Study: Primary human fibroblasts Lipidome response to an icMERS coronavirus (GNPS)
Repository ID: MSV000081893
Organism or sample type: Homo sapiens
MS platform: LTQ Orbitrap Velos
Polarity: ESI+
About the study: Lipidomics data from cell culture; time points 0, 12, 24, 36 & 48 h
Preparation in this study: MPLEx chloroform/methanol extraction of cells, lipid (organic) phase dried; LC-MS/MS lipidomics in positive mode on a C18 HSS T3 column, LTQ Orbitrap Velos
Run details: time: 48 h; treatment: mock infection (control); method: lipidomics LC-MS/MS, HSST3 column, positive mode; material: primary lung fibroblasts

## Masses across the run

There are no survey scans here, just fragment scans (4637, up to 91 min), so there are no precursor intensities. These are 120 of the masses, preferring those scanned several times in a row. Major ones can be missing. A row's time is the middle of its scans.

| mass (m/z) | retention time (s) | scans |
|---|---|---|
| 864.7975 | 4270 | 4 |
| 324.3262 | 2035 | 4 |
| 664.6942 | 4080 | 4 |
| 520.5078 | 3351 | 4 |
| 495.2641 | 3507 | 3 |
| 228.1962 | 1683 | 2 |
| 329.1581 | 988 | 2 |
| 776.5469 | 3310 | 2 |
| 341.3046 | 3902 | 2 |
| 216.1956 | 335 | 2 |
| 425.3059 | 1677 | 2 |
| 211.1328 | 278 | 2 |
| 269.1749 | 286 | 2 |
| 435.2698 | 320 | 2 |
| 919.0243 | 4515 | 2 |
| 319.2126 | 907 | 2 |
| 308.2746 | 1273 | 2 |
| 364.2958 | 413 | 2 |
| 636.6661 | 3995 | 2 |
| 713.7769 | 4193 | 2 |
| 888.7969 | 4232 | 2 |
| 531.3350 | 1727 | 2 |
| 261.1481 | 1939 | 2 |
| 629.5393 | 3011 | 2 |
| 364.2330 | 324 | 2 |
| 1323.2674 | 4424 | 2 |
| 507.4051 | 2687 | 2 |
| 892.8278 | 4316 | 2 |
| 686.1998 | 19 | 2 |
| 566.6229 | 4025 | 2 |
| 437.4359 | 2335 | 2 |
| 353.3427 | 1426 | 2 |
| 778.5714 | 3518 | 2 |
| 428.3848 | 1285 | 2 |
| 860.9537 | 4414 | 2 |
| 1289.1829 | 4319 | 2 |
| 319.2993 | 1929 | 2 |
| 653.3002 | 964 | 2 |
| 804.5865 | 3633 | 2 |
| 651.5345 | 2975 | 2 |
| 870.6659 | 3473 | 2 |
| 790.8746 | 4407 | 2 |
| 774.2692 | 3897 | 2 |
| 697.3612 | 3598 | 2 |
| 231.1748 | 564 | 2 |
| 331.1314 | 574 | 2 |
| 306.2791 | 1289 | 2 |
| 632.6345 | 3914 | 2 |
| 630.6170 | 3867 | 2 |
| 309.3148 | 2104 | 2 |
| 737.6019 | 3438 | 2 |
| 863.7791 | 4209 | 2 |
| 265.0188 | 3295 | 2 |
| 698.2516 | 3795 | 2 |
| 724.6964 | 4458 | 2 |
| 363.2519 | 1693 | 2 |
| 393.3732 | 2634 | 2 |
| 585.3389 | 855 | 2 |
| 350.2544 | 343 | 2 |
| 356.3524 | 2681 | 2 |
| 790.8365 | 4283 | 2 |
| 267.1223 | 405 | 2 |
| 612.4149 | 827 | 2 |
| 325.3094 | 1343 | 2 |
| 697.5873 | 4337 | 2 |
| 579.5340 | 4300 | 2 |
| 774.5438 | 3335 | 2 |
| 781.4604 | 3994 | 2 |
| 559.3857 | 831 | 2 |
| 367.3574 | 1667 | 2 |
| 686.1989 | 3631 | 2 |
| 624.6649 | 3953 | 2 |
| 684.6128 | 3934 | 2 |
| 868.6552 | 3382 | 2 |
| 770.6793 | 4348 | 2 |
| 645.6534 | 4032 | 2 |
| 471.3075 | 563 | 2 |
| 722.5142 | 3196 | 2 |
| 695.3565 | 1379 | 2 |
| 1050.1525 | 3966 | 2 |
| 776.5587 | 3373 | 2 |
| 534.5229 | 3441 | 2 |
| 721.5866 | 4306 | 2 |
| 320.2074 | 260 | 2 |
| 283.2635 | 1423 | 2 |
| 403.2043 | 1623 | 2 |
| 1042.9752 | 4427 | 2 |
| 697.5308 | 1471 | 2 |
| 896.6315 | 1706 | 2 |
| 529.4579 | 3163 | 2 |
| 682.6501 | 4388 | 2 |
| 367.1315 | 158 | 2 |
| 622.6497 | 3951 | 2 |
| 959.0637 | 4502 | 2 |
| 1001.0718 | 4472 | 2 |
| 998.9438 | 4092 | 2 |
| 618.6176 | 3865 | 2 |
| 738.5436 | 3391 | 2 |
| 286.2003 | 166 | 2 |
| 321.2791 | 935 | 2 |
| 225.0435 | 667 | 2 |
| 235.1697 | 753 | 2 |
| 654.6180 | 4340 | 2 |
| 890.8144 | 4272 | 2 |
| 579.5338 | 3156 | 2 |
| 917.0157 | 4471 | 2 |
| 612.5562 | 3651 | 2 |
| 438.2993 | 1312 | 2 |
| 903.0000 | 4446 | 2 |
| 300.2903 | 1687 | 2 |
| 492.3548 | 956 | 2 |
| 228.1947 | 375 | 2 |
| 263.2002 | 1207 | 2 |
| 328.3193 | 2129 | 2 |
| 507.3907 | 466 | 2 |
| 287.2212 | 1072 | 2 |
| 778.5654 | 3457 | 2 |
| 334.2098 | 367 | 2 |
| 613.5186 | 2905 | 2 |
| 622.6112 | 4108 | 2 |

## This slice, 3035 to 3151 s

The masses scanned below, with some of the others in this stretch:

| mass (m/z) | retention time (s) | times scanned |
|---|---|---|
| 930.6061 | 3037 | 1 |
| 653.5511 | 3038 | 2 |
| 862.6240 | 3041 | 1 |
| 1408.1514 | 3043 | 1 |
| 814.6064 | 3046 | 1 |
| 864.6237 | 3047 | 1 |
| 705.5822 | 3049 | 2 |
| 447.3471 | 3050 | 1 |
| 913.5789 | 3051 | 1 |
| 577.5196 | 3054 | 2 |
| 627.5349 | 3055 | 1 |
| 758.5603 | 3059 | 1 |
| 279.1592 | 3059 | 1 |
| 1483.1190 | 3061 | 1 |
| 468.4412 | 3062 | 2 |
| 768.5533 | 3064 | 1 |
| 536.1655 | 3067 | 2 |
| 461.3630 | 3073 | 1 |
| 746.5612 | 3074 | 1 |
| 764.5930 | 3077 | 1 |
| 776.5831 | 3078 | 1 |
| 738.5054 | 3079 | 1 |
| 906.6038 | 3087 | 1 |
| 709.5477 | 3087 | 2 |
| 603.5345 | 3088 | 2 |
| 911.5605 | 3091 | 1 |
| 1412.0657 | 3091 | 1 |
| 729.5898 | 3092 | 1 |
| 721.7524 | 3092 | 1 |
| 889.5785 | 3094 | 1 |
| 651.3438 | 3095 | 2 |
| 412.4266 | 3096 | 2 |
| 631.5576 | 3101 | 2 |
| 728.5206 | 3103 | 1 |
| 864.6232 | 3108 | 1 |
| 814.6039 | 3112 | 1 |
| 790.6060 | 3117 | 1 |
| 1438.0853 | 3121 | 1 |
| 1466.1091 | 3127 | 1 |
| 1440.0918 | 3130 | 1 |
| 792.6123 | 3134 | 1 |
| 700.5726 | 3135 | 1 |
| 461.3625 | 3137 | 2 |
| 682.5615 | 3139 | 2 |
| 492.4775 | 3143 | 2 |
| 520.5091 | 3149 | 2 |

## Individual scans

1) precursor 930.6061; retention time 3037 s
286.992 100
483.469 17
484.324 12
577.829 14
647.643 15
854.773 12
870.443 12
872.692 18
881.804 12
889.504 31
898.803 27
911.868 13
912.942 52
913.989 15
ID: A weak lead: PI 40:5, C49H85O13P, [M+NH4]+.

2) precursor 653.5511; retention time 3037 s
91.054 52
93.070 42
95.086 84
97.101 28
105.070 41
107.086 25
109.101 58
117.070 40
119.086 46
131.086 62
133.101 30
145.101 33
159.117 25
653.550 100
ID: Composition C43H73O4+; not identified further.
Fragment ions: m/z 91.054 C7H7+; m/z 93.070 C7H9+; m/z 95.086 C7H11+; m/z 97.101 C7H13+; m/z 105.070 C8H9+; m/z 107.086 C8H11+; m/z 109.101 C8H13+; m/z 117.070 C9H9+; m/z 119.086 C9H11+; m/z 131.086 C10H11+; m/z 133.101 C10H13+; m/z 145.101 C11H13+; m/z 159.117 C12H15+; m/z 653.550 precursor

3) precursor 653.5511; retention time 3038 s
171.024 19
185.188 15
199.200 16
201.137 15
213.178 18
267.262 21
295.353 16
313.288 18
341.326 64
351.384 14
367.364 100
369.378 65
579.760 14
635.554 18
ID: Composition C43H73O4+; not identified further. A better scan would help confirm this. Some main peaks are unassigned, so the spectrum may be mixed.

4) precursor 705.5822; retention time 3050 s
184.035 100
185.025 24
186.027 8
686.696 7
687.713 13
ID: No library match. Tentative formulas, best first: C40H82O7P+, score 0.09.

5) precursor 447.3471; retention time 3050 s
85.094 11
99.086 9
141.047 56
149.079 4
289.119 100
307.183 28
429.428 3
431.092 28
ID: Ion formula probably C28H47O4+. A better scan would help confirm this. Some main peaks are unassigned, so the spectrum may be mixed.

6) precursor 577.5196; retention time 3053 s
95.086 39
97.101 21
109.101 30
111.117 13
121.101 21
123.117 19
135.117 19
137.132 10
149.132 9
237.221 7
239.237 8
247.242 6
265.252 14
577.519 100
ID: Composition C37H69O4+; not identified further.
Fragment ions: m/z 95.086 C7H11+; m/z 97.101 C7H13+; m/z 109.101 C8H13+; m/z 111.117 C8H15+; m/z 121.101 C9H13+; m/z 123.117 C9H15+; m/z 135.117 C10H15+; m/z 137.132 C10H17+; m/z 149.132 C11H17+; m/z 237.221 C16H29O+; m/z 239.237 C16H31O+; m/z 247.242 C18H31+; m/z 265.252 C18H33O+; m/z 577.519 precursor

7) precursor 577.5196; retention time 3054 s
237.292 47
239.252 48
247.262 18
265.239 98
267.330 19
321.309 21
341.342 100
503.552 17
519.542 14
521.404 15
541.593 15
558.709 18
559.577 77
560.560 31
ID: Ion formula probably C37H69O4+. A better scan would help confirm this.

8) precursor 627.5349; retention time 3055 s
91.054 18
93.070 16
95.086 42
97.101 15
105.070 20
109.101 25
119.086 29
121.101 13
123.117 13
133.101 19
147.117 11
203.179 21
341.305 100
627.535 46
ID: Ion C41H71O4+, likely [M+H-H2O]+ of C41H72O5; structure open.
Fragment ions: m/z 91.054 C7H7+; m/z 93.070 C7H9+; m/z 95.086 C7H11+; m/z 97.101 C7H13+; m/z 105.070 C8H9+; m/z 109.101 C8H13+; m/z 119.086 C9H11+; m/z 121.101 C9H13+; m/z 123.117 C9H15+; m/z 133.101 C10H13+; m/z 147.117 C11H15+; m/z 203.179 C15H23+; m/z 341.305 C21H41O3+; m/z 627.535 precursor

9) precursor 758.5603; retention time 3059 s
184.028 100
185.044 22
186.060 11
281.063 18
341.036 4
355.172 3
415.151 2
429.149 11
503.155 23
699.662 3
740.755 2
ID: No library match. Tentative formulas, best first: C42H81NO8P+, score 0.08.

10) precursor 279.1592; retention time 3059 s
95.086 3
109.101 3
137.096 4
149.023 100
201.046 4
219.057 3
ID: Tentatively Dibutyl phthalate, CCCCOC(=O)c1ccccc1C(=O)OCCCC or a related isomer (C16H22O4, [M+H]+).
Fragment ions: m/z 137.096 C9H13O+; m/z 149.023 C8H5O3+

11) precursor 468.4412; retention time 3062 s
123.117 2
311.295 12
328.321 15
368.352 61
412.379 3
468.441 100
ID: Ion formula probably C29H58NO3+.
Fragment ions: m/z 311.295 C20H39O2+; m/z 328.321 C20H42NO2+; m/z 368.352 C23H46NO2+; m/z 412.379 C25H50NO3+ (loss of C4H8); m/z 468.441 precursor
Candidates for C29H57NO3 [M+H]+, with the chance of each: CCCCCCCCCCCCCCCCCC(=O)OCCN1C(C)(C)CC(O)CC1(C)C, p=0.46; other, p=0.54

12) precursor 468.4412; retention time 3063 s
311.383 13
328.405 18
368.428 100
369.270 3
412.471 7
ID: Tentatively CCCCCCCCCCCCCCCCCC(=O)OCCN1C(C)(C)CC(O)CC1(C)C or a related isomer (C29H57NO3, [M+H]+). A better scan would help confirm this.
Fragment ions: m/z 368.428 C25H54N+

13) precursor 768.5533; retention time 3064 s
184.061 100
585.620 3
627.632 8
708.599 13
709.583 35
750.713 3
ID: Ion formula probably C43H79NO8P+. A better scan would help confirm this.
Fragment ions: m/z 184.061 C8H10NO4+

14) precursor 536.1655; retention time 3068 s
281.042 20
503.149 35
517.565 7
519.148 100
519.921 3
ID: Reads as siloxane background ion. A better scan would help confirm this.

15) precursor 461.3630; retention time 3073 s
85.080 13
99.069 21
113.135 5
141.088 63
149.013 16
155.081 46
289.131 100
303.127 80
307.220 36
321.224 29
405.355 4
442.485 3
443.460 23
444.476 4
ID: Ion formula probably C29H49O4+. A better scan would help confirm this. Some main peaks are unassigned, so the spectrum may be mixed.

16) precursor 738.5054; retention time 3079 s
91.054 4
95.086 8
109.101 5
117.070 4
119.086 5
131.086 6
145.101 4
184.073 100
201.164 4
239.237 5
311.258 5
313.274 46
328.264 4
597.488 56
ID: Composition C41H73NO8P+; not identified further.
Fragment ions: m/z 91.054 C7H7+; m/z 95.086 C7H11+; m/z 109.101 C8H13+; m/z 117.070 C9H9+; m/z 119.086 C9H11+; m/z 131.086 C10H11+; m/z 184.073 C5H15NO4P+; m/z 201.164 C15H21+; m/z 239.237 C16H31O+; m/z 311.258 C19H35O3+; m/z 313.274 C19H37O3+; m/z 328.264 C22H34NO+; m/z 597.488 C39H65O4+

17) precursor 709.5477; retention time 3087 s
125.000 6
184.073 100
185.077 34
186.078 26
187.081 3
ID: A weak lead: PC 29:0, C37H74NO8P, [M+NH4]+. A better scan would help confirm this.
Fragment ions: m/z 184.073 C5H15NO4P+; m/z 186.078 C8H12NO4+

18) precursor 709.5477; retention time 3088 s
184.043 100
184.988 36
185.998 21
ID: Ion formula probably C37H78N2O8P+.

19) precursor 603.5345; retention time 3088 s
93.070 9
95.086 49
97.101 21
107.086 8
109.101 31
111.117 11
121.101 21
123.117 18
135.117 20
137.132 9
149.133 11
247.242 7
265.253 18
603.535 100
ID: Ion C39H71O4+, likely [M+H-H2O]+ of C39H72O5; structure open.
Fragment ions: m/z 93.070 C7H9+; m/z 95.086 C7H11+; m/z 97.101 C7H13+; m/z 107.086 C8H11+; m/z 109.101 C8H13+; m/z 111.117 C8H15+; m/z 121.101 C9H13+; m/z 123.117 C9H15+; m/z 135.117 C10H15+; m/z 137.132 C10H17+; m/z 149.133 C11H17+; m/z 247.242 C18H31+; m/z 265.253 C18H33O+; m/z 603.535 precursor

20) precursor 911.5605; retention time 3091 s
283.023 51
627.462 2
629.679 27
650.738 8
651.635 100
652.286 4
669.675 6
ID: Ion formula probably C47H85NaO13P+.

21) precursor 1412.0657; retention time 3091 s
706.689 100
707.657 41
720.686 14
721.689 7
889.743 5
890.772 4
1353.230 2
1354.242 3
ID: Composition C76H153N2O16P2+; not identified further. Another ion of the same compound would help confirm this. Some main peaks are unassigned, so the spectrum may be mixed.

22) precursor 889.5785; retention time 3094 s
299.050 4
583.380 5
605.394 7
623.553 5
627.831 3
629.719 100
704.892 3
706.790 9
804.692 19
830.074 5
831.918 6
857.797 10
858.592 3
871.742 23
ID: Ion formula probably C47H86O13P+. A better scan would help confirm this. Some main peaks are unassigned, so the spectrum may be mixed.

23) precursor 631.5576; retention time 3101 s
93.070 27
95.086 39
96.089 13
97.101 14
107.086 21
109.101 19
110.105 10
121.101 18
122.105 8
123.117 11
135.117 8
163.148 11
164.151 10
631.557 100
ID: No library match. Formula: undetermined. Fragments with one fitting formula: 97.101 C7H13+.

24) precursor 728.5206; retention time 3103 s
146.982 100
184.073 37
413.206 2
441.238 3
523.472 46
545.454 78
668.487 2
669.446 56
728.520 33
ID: Ion C38H76NNaO8P+, likely [M+Na]+ of C38H76NO8P; structure open. Likely class: Glycerophospholipids.
Fragment ions: m/z 146.982 C2H5NaO4P+; m/z 669.446 C35H67NaO8P+ (loss of C3H9N); m/z 728.520 precursor

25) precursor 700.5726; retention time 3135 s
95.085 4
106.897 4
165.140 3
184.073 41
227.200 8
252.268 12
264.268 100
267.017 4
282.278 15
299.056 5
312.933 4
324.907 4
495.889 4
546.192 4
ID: The fragments point to hexosylceramide: HexCer 18:1;O2/16:0, C40H77NO8, [M+H]+.
Fragment ions: m/z 227.200 C14H27O2+; m/z 252.268 C17H34N+; m/z 264.268 C18H34N+; m/z 282.278 C18H36NO+

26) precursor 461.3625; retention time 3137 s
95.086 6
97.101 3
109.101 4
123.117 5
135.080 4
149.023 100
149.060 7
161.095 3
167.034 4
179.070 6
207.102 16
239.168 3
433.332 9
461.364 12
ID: Composition C29H49O4+; not identified further. Likely class: Benzene and substituted derivatives.
Fragment ions: m/z 95.086 C7H11+; m/z 123.117 C9H15+; m/z 149.023 C8H5O3+; m/z 149.060 C9H9O2+; m/z 179.070 C10H11O3+; m/z 207.102 C12H15O3+; m/z 433.332 C27H45O4+ (loss of C2H4); m/z 461.364 precursor

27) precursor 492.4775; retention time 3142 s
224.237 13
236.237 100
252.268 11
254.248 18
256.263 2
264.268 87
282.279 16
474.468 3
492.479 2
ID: Lipid: Cer 32:1;O2 (C32H63NO3, [M+H-H2O]+). Sum composition; the individual chains are not resolved.
Fragment ions: m/z 224.237 C15H30N+; m/z 236.237 C16H30N+; m/z 252.268 C17H34N+; m/z 254.248 C16H32NO+; m/z 264.268 C18H34N+; m/z 282.279 C18H36NO+; m/z 492.479 precursor

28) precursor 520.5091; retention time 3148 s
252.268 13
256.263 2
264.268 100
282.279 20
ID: [M+H-H2O]+ of Cer 18:1;O2/16:0, C34H67NO3 (rule-based lipid annotation).
Fragment ions: m/z 252.268 C17H34N+; m/z 264.268 C18H34N+; m/z 282.279 C18H36NO+

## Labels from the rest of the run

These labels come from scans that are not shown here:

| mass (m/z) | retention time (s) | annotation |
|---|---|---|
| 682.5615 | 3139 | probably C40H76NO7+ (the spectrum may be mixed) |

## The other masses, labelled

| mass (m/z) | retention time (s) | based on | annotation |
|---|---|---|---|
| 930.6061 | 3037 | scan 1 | tentatively PI 40:5, C49H85O13P [M+NH4]+ |
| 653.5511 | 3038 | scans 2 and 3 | C43H73O4+ |
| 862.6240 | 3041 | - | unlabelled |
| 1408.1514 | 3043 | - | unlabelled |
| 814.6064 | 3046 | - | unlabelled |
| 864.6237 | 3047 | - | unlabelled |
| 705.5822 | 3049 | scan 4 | unlabelled |
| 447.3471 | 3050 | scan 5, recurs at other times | tentatively C28H47O4+ (the spectrum may be mixed) (perhaps background, or a peak's tail) |
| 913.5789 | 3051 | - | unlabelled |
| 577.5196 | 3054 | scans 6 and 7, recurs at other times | C37H69O4+ (perhaps background, or a peak's tail) |
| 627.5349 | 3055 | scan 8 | probably C41H72O5 [M+H-H2O]+ |
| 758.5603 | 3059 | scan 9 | unlabelled |
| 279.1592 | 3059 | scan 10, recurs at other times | tentatively Dibutyl phthalate or an isomer, C16H22O4 [M+H]+, usually a lab contaminant (perhaps background, or a peak's tail) |
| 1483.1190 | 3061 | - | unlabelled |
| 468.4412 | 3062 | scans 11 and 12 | tentatively CCCCCCCCCCCCCCCCCC(=O)OCCN1C(C)(C)CC(O)CC1(C)C or an isomer, C29H57NO3 [M+H]+, usually a lab contaminant |
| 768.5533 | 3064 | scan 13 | tentatively C43H79NO8P+ |
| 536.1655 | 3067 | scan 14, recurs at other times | probably a siloxane background ion (perhaps background, or a peak's tail) |
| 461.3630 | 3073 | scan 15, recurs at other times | tentatively C29H49O4+ (the spectrum may be mixed) (perhaps background, or a peak's tail) |
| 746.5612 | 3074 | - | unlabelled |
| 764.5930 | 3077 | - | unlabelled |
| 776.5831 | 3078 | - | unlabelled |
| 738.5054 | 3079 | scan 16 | C41H73NO8P+ |
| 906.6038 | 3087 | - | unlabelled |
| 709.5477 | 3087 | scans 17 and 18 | tentatively PC 29:0, C37H74NO8P [M+NH4]+ |
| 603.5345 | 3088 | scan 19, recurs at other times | probably C39H72O5 [M+H-H2O]+ (perhaps background, or a peak's tail) |
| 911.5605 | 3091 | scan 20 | tentatively C47H85NaO13P+ |
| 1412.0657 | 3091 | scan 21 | probably C76H153N2O16P2+ (the spectrum may be mixed) |
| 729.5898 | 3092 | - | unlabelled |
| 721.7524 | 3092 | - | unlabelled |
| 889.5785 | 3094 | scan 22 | tentatively C47H86O13P+ (the spectrum may be mixed) |
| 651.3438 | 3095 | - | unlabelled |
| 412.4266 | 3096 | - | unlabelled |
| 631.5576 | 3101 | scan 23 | unlabelled |
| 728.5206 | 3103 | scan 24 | probably C38H76NO8P [M+Na]+ |
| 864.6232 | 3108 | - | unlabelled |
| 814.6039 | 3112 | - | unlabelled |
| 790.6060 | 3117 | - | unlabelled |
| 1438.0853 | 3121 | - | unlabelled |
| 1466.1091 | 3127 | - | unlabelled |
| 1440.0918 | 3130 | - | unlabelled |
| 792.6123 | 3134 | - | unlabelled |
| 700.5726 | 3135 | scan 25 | HexCer 18:1;O2/16:0, C40H77NO8 [M+H]+ |
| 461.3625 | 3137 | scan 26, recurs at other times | C29H49O4+ (perhaps background, or a peak's tail) |
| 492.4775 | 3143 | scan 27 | Cer 32:1;O2, C32H63NO3 [M+H-H2O]+ |
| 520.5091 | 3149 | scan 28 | Cer 18:1;O2/16:0, C34H67NO3 [M+H-H2O]+ |